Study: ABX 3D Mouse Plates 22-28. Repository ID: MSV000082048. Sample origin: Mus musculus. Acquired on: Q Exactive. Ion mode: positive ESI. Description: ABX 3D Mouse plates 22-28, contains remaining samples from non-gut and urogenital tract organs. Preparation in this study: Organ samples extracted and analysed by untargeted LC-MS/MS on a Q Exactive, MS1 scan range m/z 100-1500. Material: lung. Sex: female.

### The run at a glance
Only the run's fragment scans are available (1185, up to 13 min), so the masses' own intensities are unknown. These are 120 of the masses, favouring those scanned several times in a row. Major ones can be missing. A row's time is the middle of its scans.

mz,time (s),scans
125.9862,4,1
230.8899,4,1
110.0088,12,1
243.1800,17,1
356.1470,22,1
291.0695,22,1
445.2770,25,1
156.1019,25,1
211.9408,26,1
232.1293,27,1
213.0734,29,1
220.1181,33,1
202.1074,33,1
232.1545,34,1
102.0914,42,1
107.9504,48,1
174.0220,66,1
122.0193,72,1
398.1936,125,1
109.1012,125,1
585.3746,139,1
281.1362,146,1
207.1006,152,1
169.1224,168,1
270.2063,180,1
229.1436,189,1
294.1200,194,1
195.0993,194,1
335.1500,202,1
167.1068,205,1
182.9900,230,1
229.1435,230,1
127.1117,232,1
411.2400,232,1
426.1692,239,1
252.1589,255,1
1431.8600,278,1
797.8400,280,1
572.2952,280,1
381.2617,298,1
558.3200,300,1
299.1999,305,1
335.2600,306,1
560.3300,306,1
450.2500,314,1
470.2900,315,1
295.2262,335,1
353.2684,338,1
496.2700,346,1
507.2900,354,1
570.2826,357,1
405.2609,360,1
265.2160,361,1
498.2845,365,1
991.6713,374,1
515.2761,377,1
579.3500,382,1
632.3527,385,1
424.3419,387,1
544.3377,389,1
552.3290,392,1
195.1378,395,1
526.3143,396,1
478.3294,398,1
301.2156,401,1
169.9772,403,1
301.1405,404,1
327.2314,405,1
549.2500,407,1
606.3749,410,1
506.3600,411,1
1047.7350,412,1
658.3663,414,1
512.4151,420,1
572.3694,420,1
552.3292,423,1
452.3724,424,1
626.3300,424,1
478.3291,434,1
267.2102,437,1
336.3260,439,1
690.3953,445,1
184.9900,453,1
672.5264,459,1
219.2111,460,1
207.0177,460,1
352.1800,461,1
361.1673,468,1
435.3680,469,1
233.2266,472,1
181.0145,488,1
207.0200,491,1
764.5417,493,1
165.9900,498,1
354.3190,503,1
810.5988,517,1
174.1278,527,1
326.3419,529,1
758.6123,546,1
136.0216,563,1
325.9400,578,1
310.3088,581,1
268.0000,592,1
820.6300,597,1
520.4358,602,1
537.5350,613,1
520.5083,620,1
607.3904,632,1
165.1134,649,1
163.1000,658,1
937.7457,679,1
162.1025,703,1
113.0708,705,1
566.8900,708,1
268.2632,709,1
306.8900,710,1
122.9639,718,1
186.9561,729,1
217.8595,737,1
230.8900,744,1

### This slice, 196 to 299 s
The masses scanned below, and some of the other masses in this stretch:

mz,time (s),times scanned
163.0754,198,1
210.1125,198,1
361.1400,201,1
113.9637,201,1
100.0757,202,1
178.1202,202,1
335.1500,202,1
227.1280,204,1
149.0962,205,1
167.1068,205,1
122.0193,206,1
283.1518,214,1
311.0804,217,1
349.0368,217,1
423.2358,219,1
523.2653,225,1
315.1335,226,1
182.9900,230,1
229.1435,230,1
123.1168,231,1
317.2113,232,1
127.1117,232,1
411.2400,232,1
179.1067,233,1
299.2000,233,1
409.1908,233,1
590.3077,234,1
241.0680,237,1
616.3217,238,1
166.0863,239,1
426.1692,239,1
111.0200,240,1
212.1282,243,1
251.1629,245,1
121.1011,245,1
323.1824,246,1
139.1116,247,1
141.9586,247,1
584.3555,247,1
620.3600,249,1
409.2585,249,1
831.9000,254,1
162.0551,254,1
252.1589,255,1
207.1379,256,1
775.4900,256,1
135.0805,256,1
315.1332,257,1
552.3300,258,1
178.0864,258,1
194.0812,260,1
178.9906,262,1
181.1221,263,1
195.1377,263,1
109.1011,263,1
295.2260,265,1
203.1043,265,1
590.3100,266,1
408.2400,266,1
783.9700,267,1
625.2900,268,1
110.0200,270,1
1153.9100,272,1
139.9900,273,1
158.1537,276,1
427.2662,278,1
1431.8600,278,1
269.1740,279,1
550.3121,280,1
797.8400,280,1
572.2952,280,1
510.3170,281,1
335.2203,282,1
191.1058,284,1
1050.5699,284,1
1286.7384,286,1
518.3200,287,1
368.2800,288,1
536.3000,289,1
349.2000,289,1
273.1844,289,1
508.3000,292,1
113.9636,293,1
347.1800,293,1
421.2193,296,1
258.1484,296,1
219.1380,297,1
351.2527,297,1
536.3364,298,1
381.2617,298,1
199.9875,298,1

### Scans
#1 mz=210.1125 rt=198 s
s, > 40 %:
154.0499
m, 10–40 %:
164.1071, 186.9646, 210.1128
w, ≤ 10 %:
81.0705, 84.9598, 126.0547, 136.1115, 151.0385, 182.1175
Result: The ion is C11H16NO3+.
Assigned peaks: 81.0705 C6H9+ (loss of C5H7NO3); 126.0547 C6H8NO2+ (loss of C5H8O); 136.1115 C9H14N+ (loss of C2H2O3); 151.0385 C8H7O3+ (loss of C3H9N); 154.0499 C7H8NO3+ (loss of C4H8); 164.1071 C10H14NO+ (loss of CH2O2); 182.1175 C10H16NO2+ (loss of CO); 210.1128 C11H16NO3+ (precursor)

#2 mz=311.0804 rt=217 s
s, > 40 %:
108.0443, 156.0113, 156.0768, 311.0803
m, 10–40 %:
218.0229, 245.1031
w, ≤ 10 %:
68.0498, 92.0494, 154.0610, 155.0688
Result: [M+H]+ of Sulfadimethoxine (C12H14N4O4S); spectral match. COc1cc(NS(=O)(=O)c2ccc(N)cc2)nc(OC)n1 The spectrum does not separate it from Sulfadoxine (COc1ncnc(NS(=O)(=O)c2ccc(N)cc2)c1OC). Class: Benzenoids > Benzene and substituted derivatives.
Assigned peaks: 92.0494 C6H6N+; 108.0443 C6H6NO+; 154.0610 C6H8N3O2+ (loss of C6H7NO2S); 156.0113 C6H6NO2S+ (loss of C6H9N3O2); 156.0768 C6H10N3O2+ (loss of C6H5NO2S); 218.0229 C6H8N3O4S+ (loss of C6H7N); 245.1031 C12H13N4O2+ (loss of H2O2S); 311.0803 C12H15N4O4S+ (precursor)

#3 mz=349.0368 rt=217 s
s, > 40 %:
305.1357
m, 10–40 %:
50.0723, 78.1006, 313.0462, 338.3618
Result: Comes out with scan 2, and the two masses fit one molecule, C12H14N4O4S, as [M+H]+ there and [M+K]+ here. So this ion is probably C12H14KN4O4S+.

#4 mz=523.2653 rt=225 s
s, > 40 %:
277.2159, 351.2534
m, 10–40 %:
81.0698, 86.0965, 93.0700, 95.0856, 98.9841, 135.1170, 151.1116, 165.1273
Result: By mass alone: 165.1273 C11H17O+, 151.1116 C10H15O+, 135.1170 C10H15+, 95.0856 C7H11+, 93.0700 C7H9+, 86.0965 C5H12N+, 81.0698 C6H9+. Often a marker: 86.0965 (leucine or isoleucine immonium); isomers are possible. Formula: undetermined. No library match.

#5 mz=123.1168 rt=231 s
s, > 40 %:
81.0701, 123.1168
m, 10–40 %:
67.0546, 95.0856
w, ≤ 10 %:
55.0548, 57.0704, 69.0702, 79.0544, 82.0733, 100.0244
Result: The ion is C9H15+.
Assigned peaks: 57.0704 C4H9+ (loss of C5H6); 67.0546 C5H7+ (loss of C4H8); 79.0544 C6H7+ (loss of C3H8); 81.0701 C6H9+ (loss of C3H6); 95.0856 C7H11+ (loss of C2H4); 123.1168 C9H15+ (precursor)

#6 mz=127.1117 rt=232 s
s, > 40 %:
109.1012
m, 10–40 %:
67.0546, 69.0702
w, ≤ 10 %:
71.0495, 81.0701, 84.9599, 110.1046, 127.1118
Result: The ion is C8H15O+.
Assigned peaks: 67.0546 C5H7+ (loss of C3H8O); 69.0702 C5H9+ (loss of C3H6O); 71.0495 C4H7O+ (loss of C4H8); 81.0701 C6H9+ (loss of C2H6O); 109.1012 C8H13+ (loss of H2O); 127.1118 C8H15O+ (precursor)

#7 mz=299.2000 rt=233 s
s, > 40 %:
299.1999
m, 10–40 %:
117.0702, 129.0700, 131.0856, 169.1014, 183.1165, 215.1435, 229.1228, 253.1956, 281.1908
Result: The ion is C20H27O2+.
Assigned peaks: 117.0702 C9H9+ (loss of C11H18O2); 129.0700 C10H9+ (loss of C10H18O2); 131.0856 C10H11+ (loss of C10H16O2); 169.1014 C13H13+ (loss of C7H14O2); 183.1165 C14H15+ (loss of C6H12O2); 215.1435 C15H19O+ (loss of C5H8O); 229.1228 C15H17O2+ (loss of C5H10); 253.1956 C19H25+ (loss of CH2O2); 281.1908 C20H25O+ (loss of H2O); 299.1999 C20H27O2+ (precursor)

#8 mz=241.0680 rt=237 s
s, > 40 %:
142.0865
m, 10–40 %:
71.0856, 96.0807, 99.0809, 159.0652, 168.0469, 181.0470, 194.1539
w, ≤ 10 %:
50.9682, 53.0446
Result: Best ion formula, uncertain: C9H14NaO6+. This scan alone may not settle the call.

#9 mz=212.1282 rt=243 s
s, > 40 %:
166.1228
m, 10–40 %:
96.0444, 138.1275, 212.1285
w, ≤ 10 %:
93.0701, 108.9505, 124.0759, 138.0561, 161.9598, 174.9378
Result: The ion is C11H18NO3+.
Assigned peaks: 96.0444 C5H6NO+ (loss of C6H12O2); 124.0759 C7H10NO+ (loss of C4H8O2); 138.1275 C9H16N+ (loss of C2H2O3); 166.1228 C10H16NO+ (loss of CH2O2); 212.1285 C11H18NO3+ (precursor)

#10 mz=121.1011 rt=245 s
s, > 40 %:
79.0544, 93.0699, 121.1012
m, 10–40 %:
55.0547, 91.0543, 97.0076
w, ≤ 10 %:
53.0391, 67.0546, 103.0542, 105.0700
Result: The ion is C9H13+.
Assigned peaks: 53.0391 C4H5+ (loss of C5H8); 55.0547 C4H7+ (loss of C5H6); 67.0546 C5H7+ (loss of C4H6); 79.0544 C6H7+ (loss of C3H6); 91.0543 C7H7+ (loss of C2H6); 93.0699 C7H9+ (loss of C2H4); 105.0700 C8H9+ (loss of CH4); 121.1012 C9H13+ (precursor)

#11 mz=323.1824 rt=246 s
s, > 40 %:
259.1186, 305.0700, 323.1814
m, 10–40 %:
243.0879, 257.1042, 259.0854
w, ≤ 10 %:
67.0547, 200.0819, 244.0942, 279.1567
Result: By mass alone: 67.0547 C5H7+. Formula: undetermined. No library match.

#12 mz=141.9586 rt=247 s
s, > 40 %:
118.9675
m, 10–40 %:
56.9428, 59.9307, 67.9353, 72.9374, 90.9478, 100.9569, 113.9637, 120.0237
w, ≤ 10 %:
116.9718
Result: Reads as inorganic or metal-containing ion.

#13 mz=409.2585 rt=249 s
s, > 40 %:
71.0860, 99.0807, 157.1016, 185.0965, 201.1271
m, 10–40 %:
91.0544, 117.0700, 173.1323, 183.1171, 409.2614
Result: The ion is C23H37O6+. Class: Fatty Acyls.
Assigned peaks: 71.0860 C5H11+; 91.0544 C7H7+; 99.0807 C6H11O+; 117.0700 C9H9+; 157.1016 C12H13+; 173.1323 C13H17+; 183.1171 C14H15+; 185.0965 C13H13O+; 201.1271 C14H17O+; 409.2614 C23H37O6+ (precursor)

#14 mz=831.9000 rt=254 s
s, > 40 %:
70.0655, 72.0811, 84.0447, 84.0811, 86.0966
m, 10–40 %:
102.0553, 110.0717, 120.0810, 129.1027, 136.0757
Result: By mass alone: 136.0757 C8H10NO+, 129.1027 C6H13N2O+, 120.0810 C8H10N+, 102.0553 C4H8NO2+, 86.0966 C5H12N+, 84.0811 C5H10N+, 84.0447 C4H6NO+, 72.0811 C4H10N+, 70.0655 C4H8N+. Often a marker: 136.0757 (tyrosine immonium), 120.0810 (phenylalanine immonium), 86.0966 (leucine or isoleucine immonium); isomers are possible. Formula: undetermined. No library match.

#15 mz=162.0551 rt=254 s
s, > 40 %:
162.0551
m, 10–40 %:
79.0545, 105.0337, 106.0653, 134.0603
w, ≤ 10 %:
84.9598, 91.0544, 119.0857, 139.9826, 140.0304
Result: The ion is C9H8NO2+.
Assigned peaks: 79.0545 C6H7+ (loss of C3HNO2); 91.0544 C7H7+ (loss of C2HNO2); 105.0337 C7H5O+ (loss of C2H3NO); 106.0653 C7H8N+ (loss of C2O2); 134.0603 C8H8NO+ (loss of CO); 162.0551 C9H8NO2+ (precursor)

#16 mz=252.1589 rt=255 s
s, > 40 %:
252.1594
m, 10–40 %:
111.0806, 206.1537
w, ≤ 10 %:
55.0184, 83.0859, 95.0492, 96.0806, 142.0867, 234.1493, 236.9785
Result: C14H22NO3+; most likely C14H21NO3 as [M+H]+. No structure assigned.
Assigned peaks: 55.0184 C3H3O+ (loss of C11H19NO2); 83.0859 C6H11+ (loss of C8H11NO3); 95.0492 C6H7O+ (loss of C8H15NO2); 96.0806 C6H10N+ (loss of C8H12O3); 111.0806 C7H11O+ (loss of C7H11NO2); 142.0867 C7H12NO2+ (loss of C7H10O); 206.1537 C13H20NO+ (loss of CH2O2); 234.1493 C14H20NO2+ (loss of H2O); 252.1594 C14H22NO3+ (precursor)

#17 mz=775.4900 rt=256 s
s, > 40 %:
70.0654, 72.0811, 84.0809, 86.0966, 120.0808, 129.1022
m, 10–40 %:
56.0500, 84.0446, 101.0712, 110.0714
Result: By mass alone: 129.1022 C6H13N2O+, 120.0808 C8H10N+, 110.0714 C5H8N3+, 101.0712 C4H9N2O+, 86.0966 C5H12N+, 84.0809 C5H10N+, 84.0446 C4H6NO+, 72.0811 C4H10N+, 70.0654 C4H8N+, 56.0500 C3H6N+. Often a marker: 120.0808 (phenylalanine immonium), 84.0809 (lysine or pipecolate immonium), 84.0446 (glutamate or glutamine fragment); isomers are possible. Formula: undetermined. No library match.

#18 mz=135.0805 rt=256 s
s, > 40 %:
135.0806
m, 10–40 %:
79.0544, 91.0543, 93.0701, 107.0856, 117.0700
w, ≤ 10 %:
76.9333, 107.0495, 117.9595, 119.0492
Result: The ion is C9H11O+.
Assigned peaks: 79.0544 C6H7+ (loss of C3H4O); 91.0543 C7H7+ (loss of C2H4O); 93.0701 C7H9+ (loss of C2H2O); 107.0495 C7H7O+ (loss of C2H4); 107.0856 C8H11+ (loss of CO); 117.0700 C9H9+ (loss of H2O); 119.0492 C8H7O+ (loss of CH4); 135.0806 C9H11O+ (precursor)

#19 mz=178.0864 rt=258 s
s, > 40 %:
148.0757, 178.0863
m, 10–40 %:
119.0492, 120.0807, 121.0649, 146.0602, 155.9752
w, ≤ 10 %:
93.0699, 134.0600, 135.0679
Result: The ion is C10H12NO2+.
Assigned peaks: 93.0699 C7H9+ (loss of C3H3NO2); 119.0492 C8H7O+ (loss of C2H5NO); 120.0807 C8H10N+ (loss of C2H2O2); 121.0649 C8H9O+ (loss of C2H3NO); 134.0600 C8H8NO+ (loss of C2H4O); 135.0679 C8H9NO+•; 146.0602 C9H8NO+ (loss of CH4O); 148.0757 C9H10NO+ (loss of CH2O); 178.0863 C10H12NO2+ (precursor)

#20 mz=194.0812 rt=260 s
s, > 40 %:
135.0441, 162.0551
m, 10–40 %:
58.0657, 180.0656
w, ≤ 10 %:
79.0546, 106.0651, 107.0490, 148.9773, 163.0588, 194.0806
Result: C10H12NO3+; most likely C10H11NO3 as [M+H]+. No structure assigned.
Assigned peaks: 58.0657 C3H8N+ (loss of C7H4O3); 79.0546 C6H7+ (loss of C4H5NO3); 135.0441 C8H7O2+ (loss of C2H5NO); 162.0551 C9H8NO2+ (loss of CH4O); 180.0656 C9H10NO3+ (loss of CH2); 194.0806 C10H12NO3+ (precursor)

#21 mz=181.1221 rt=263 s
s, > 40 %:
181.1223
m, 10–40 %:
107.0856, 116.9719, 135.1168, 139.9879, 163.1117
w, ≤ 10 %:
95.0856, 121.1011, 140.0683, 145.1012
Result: Likely Dihydroactinidiolide, CC1(C)CCCC2(C)OC(=O)C=C12 (C11H16O2, [M+H]+).
Chance of each structure for C11H16O2 [M+H]+: 87% Dihydroactinidiolide, CC1(C)CCCC2(C)OC(=O)C=C12; 13% not listed
Assigned peaks: 95.0856 C7H11+ (loss of C4H6O2); 107.0856 C8H11+ (loss of C3H6O2); 121.1011 C9H13+ (loss of C2H4O2); 135.1168 C10H15+ (loss of CH2O2); 145.1012 C11H13+ (loss of 2 H2O); 163.1117 C11H15O+ (loss of H2O); 181.1223 C11H17O2+ (precursor)

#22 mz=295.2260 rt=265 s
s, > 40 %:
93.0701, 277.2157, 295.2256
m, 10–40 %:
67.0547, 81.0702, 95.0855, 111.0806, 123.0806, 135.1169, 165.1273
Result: Precursor loses H2O to 277.2157. By mass alone: 165.1273 C11H17O+, 135.1169 C10H15+, 123.0806 C8H11O+, 111.0806 C7H11O+, 95.0855 C7H11+, 93.0701 C7H9+, 81.0702 C6H9+, 67.0547 C5H7+. Formula: undetermined. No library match.

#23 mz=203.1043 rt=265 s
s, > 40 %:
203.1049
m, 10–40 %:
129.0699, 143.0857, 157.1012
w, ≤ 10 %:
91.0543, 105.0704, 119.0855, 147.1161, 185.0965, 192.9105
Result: Appears at about the same time as scan 21, and the two masses fit one molecule, C11H16O2, as [M+H]+ there and [M+Na]+ here. So this ion is probably C11H16NaO2+.
Assigned peaks: 91.0543 C7H7+ (loss of C4H9NaO2); 105.0704 C8H9+ (loss of C3H7NaO2); 119.0855 C9H11+ (loss of C2H5NaO2); 129.0699 C10H9+; 143.0857 C11H11+; 203.1049 C11H16NaO2+ (precursor)

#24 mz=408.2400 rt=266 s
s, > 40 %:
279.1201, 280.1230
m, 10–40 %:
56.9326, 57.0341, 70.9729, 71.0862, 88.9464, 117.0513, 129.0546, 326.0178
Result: By mass alone: 129.0546 C6H9O3+, 71.0862 C5H11+, 57.0341 C3H5O+. Formula: undetermined. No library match.

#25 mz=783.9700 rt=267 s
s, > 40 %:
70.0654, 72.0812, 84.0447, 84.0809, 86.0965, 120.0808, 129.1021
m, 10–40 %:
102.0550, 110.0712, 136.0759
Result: By mass alone: 136.0759 C8H10NO+, 129.1021 C6H13N2O+, 120.0808 C8H10N+, 110.0712 C5H8N3+, 102.0550 C4H8NO2+, 86.0965 C5H12N+, 84.0809 C5H10N+, 84.0447 C4H6NO+, 72.0812 C4H10N+, 70.0654 C4H8N+. Often a marker: 136.0759 (tyrosine immonium), 120.0808 (phenylalanine immonium), 110.0712 (histidine immonium); isomers are possible. Formula: undetermined. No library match.

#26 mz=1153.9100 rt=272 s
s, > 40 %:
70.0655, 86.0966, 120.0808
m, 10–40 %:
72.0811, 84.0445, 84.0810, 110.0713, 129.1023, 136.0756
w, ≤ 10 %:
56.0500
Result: By mass alone: 136.0756 C8H10NO+, 129.1023 C6H13N2O+, 120.0808 C8H10N+, 110.0713 C5H8N3+, 86.0966 C5H12N+, 84.0810 C5H10N+, 84.0445 C4H6NO+, 72.0811 C4H10N+, 70.0655 C4H8N+, 56.0500 C3H6N+. Often a marker: 120.0808 (phenylalanine immonium), 110.0713 (histidine immonium), 86.0966 (leucine or isoleucine immonium); isomers are possible. Formula: undetermined. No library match.

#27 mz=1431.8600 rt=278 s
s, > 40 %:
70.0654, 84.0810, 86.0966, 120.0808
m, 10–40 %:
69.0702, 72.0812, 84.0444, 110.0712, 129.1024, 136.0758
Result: By mass alone: 136.0758 C8H10NO+, 129.1024 C6H13N2O+, 120.0808 C8H10N+, 110.0712 C5H8N3+, 86.0966 C5H12N+, 84.0810 C5H10N+, 84.0444 C4H6NO+, 72.0812 C4H10N+, 70.0654 C4H8N+, 69.0702 C5H9+. Often a marker: 120.0808 (phenylalanine immonium), 110.0712 (histidine immonium), 84.0810 (lysine or pipecolate immonium); isomers are possible. Formula: undetermined. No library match.

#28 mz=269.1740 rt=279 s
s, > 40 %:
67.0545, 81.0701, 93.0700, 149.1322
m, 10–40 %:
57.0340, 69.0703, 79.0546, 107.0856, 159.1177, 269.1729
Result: The ion is C15H25O4+.
Assigned peaks: 57.0340 C3H5O+; 67.0545 C5H7+; 69.0703 C5H9+; 79.0546 C6H7+ (loss of C9H18O4); 81.0701 C6H9+ (loss of C9H16O4); 93.0700 C7H9+ (loss of C8H16O4); 107.0856 C8H11+ (loss of C7H14O4); 149.1322 C11H17+ (loss of C4H8O4); 159.1177 C12H15+; 269.1729 C15H25O4+ (precursor)

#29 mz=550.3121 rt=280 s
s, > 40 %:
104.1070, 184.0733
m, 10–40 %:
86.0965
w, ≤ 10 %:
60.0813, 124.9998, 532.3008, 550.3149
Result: The ion is C26H49NO9P+. Class: Glycerophospholipids.
Assigned peaks: 60.0813 C3H10N+; 86.0965 C5H12N+; 104.1070 C5H14NO+; 124.9998 C2H6O4P+; 184.0733 C5H15NO4P+; 550.3149 C26H49NO9P+ (precursor)

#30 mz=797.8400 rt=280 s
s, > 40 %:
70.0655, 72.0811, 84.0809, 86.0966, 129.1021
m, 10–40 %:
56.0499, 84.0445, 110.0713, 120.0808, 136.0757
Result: By mass alone: 136.0757 C8H10NO+, 129.1021 C6H13N2O+, 120.0808 C8H10N+, 110.0713 C5H8N3+, 86.0966 C5H12N+, 84.0809 C5H10N+, 84.0445 C4H6NO+, 72.0811 C4H10N+, 70.0655 C4H8N+, 56.0499 C3H6N+. Often a marker: 136.0757 (tyrosine immonium), 120.0808 (phenylalanine immonium), 110.0713 (histidine immonium); isomers are possible. Formula: undetermined. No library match.

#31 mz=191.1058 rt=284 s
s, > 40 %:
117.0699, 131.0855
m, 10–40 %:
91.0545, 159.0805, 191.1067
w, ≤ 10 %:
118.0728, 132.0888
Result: The ion is C12H15O2+.
Assigned peaks: 91.0545 C7H7+ (loss of C5H8O2); 117.0699 C9H9+ (loss of C3H6O2); 131.0855 C10H11+ (loss of C2H4O2); 159.0805 C11H11O+ (loss of CH4O); 191.1067 C12H15O2+ (precursor)

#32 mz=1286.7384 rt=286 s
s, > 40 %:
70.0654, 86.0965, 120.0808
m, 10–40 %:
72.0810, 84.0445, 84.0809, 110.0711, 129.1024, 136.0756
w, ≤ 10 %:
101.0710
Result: By mass alone: 136.0756 C8H10NO+, 129.1024 C6H13N2O+, 120.0808 C8H10N+, 110.0711 C5H8N3+, 101.0710 C4H9N2O+, 86.0965 C5H12N+, 84.0809 C5H10N+, 84.0445 C4H6NO+, 72.0810 C4H10N+, 70.0654 C4H8N+. Often a marker: 136.0756 (tyrosine immonium), 120.0808 (phenylalanine immonium), 110.0711 (histidine immonium); isomers are possible. Formula: undetermined. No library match.

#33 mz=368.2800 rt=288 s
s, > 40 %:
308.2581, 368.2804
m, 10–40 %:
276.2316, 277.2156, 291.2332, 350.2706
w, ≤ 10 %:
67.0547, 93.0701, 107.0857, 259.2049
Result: The ion is C21H38NO4+.
Assigned peaks: 67.0547 C5H7+; 93.0701 C7H9+; 107.0857 C8H11+; 259.2049 C18H27O+; 276.2316 C18H30NO+ (loss of C3H8O3); 277.2156 C18H29O2+ (loss of C3H9NO2); 291.2332 C19H31O2+ (loss of C2H7NO2); 308.2581 C19H34NO2+ (loss of C2H4O2); 350.2706 C21H36NO3+ (loss of H2O); 368.2804 C21H38NO4+ (precursor)

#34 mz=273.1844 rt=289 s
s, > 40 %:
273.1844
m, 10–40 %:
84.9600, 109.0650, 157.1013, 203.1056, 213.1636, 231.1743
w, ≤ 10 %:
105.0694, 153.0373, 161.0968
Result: The ion is C18H25O2+.
Assigned peaks: 105.0694 C8H9+ (loss of C10H16O2); 109.0650 C7H9O+ (loss of C11H16O); 157.1013 C12H13+ (loss of C6H12O2); 161.0968 C11H13O+ (loss of C7H12O); 213.1636 C16H21+ (loss of C2H4O2); 231.1743 C16H23O+ (loss of C2H2O); 273.1844 C18H25O2+ (precursor)

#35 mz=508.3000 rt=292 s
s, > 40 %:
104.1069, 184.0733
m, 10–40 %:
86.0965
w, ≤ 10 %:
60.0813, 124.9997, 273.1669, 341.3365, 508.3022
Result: The ion is C24H47NO8P+. Class: Glycerophospholipids.
Assigned peaks: 86.0965 C5H12N+; 104.1069 C5H14NO+; 184.0733 C5H15NO4P+; 508.3022 C24H47NO8P+ (precursor)

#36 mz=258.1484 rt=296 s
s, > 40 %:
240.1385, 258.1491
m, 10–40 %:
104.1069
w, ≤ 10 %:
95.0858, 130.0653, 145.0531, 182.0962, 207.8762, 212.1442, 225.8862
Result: The ion is C16H20NO2+.
Assigned peaks: 95.0858 C7H11+ (loss of C9H9NO2); 104.1069 C5H14NO+ (loss of C11H6O); 130.0653 C9H8N+ (loss of C7H12O2); 182.0962 C13H12N+ (loss of C3H8O2); 212.1442 C15H18N+ (loss of CH2O2); 240.1385 C16H18NO+ (loss of H2O); 258.1491 C16H20NO2+ (precursor)

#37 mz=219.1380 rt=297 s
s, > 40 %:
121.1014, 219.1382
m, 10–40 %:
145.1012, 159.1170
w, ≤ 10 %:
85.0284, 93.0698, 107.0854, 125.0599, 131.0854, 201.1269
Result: The ion is C14H19O2+.
Assigned peaks: 85.0284 C4H5O2+ (loss of C10H14); 93.0698 C7H9+ (loss of C7H10O2); 107.0854 C8H11+ (loss of C6H8O2); 121.1014 C9H13+ (loss of C5H6O2); 125.0599 C7H9O2+ (loss of C7H10); 131.0854 C10H11+ (loss of C4H8O2); 145.1012 C11H13+ (loss of C3H6O2); 159.1170 C12H15+ (loss of C2H4O2); 201.1269 C14H17O+ (loss of H2O); 219.1382 C14H19O2+ (precursor)

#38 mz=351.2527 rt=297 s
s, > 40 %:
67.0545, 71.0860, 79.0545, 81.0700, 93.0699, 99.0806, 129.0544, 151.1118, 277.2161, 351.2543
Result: The ion is C21H35O4+.
Assigned peaks: 67.0545 C5H7+; 71.0860 C5H11+; 79.0545 C6H7+; 81.0700 C6H9+; 93.0699 C7H9+; 99.0806 C6H11O+; 129.0544 C6H9O3+; 151.1118 C10H15O+; 277.2161 C18H29O2+ (loss of C3H6O2); 351.2543 C21H35O4+ (precursor)

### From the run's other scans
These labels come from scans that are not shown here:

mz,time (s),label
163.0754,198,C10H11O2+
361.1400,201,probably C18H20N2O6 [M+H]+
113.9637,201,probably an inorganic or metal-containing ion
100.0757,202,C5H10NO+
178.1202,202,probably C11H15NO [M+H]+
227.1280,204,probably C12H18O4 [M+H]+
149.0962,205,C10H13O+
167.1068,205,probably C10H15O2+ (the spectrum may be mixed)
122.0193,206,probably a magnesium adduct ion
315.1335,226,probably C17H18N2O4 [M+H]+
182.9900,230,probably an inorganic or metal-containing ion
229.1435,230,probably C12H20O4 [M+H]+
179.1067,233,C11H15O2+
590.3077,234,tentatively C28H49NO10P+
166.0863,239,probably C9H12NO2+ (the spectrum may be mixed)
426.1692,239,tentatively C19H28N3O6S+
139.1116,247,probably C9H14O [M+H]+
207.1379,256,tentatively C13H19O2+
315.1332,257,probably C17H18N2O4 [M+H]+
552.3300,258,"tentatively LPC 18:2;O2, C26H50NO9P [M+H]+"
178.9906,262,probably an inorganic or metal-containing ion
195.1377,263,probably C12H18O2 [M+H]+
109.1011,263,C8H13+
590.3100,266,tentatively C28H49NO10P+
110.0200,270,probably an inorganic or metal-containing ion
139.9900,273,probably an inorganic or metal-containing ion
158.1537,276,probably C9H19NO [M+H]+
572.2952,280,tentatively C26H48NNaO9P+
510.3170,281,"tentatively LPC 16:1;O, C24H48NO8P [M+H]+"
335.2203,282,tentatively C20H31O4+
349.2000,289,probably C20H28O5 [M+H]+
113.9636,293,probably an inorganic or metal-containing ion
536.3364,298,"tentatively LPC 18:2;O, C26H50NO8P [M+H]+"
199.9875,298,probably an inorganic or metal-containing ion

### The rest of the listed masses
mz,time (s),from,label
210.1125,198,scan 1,C11H16NO3+
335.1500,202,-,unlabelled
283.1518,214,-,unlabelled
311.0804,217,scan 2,"putatively Sulfadimethoxine or an isomer, C12H14N4O4S [M+H]+, often an added standard"
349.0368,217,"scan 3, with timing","probably [M+K]+ of the molecule that gives 311.0804 (putatively Sulfadimethoxine or an isomer), often an added standard"
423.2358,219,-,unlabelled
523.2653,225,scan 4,unlabelled
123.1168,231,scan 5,C9H15+
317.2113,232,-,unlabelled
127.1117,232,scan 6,C8H15O+
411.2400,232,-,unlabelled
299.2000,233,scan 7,C20H27O2+
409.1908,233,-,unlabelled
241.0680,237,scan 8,tentatively C9H14NaO6+
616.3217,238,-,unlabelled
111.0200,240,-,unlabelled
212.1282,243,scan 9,C11H18NO3+
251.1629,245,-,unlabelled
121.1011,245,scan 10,C9H13+
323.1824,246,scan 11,unlabelled
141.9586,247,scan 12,probably an inorganic or metal-containing ion
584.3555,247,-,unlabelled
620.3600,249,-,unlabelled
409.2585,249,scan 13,C23H37O6+
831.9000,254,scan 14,unlabelled
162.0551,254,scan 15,C9H8NO2+
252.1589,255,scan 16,probably C14H21NO3 [M+H]+
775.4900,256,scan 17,unlabelled
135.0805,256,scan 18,C9H11O+
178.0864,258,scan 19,C10H12NO2+
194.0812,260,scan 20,probably C10H11NO3 [M+H]+
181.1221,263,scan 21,"likely Dihydroactinidiolide, C11H16O2 [M+H]+"
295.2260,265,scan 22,unlabelled
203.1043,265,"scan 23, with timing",probably [M+Na]+ of the molecule that gives 181.1221 (likely Dihydroactinidiolide)
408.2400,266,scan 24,unlabelled
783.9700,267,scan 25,unlabelled
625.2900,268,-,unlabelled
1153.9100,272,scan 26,unlabelled
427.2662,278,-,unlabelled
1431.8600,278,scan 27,unlabelled
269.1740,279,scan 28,C15H25O4+
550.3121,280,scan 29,C26H49NO9P+
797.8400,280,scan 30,unlabelled
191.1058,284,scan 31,C12H15O2+
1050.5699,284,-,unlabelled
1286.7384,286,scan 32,unlabelled
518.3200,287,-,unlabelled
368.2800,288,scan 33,C21H38NO4+
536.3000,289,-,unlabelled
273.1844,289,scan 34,C18H25O2+
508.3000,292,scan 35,C24H47NO8P+
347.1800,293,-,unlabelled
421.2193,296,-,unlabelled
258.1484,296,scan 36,C16H20NO2+
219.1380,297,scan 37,C14H19O2+
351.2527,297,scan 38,C21H35O4+
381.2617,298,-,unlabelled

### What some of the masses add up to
- At 217 s, 2 masses probably come from one molecule, putatively Sulfadimethoxine or an isomer (C12H14N4O4S), often an added standard: 311.0804 [M+H]+ and 349.0368 [M+K]+.
- At 263 s, 2 masses probably come from one molecule, likely Dihydroactinidiolide (C11H16O2): 181.1221 [M+H]+ and 203.1043 [M+Na]+.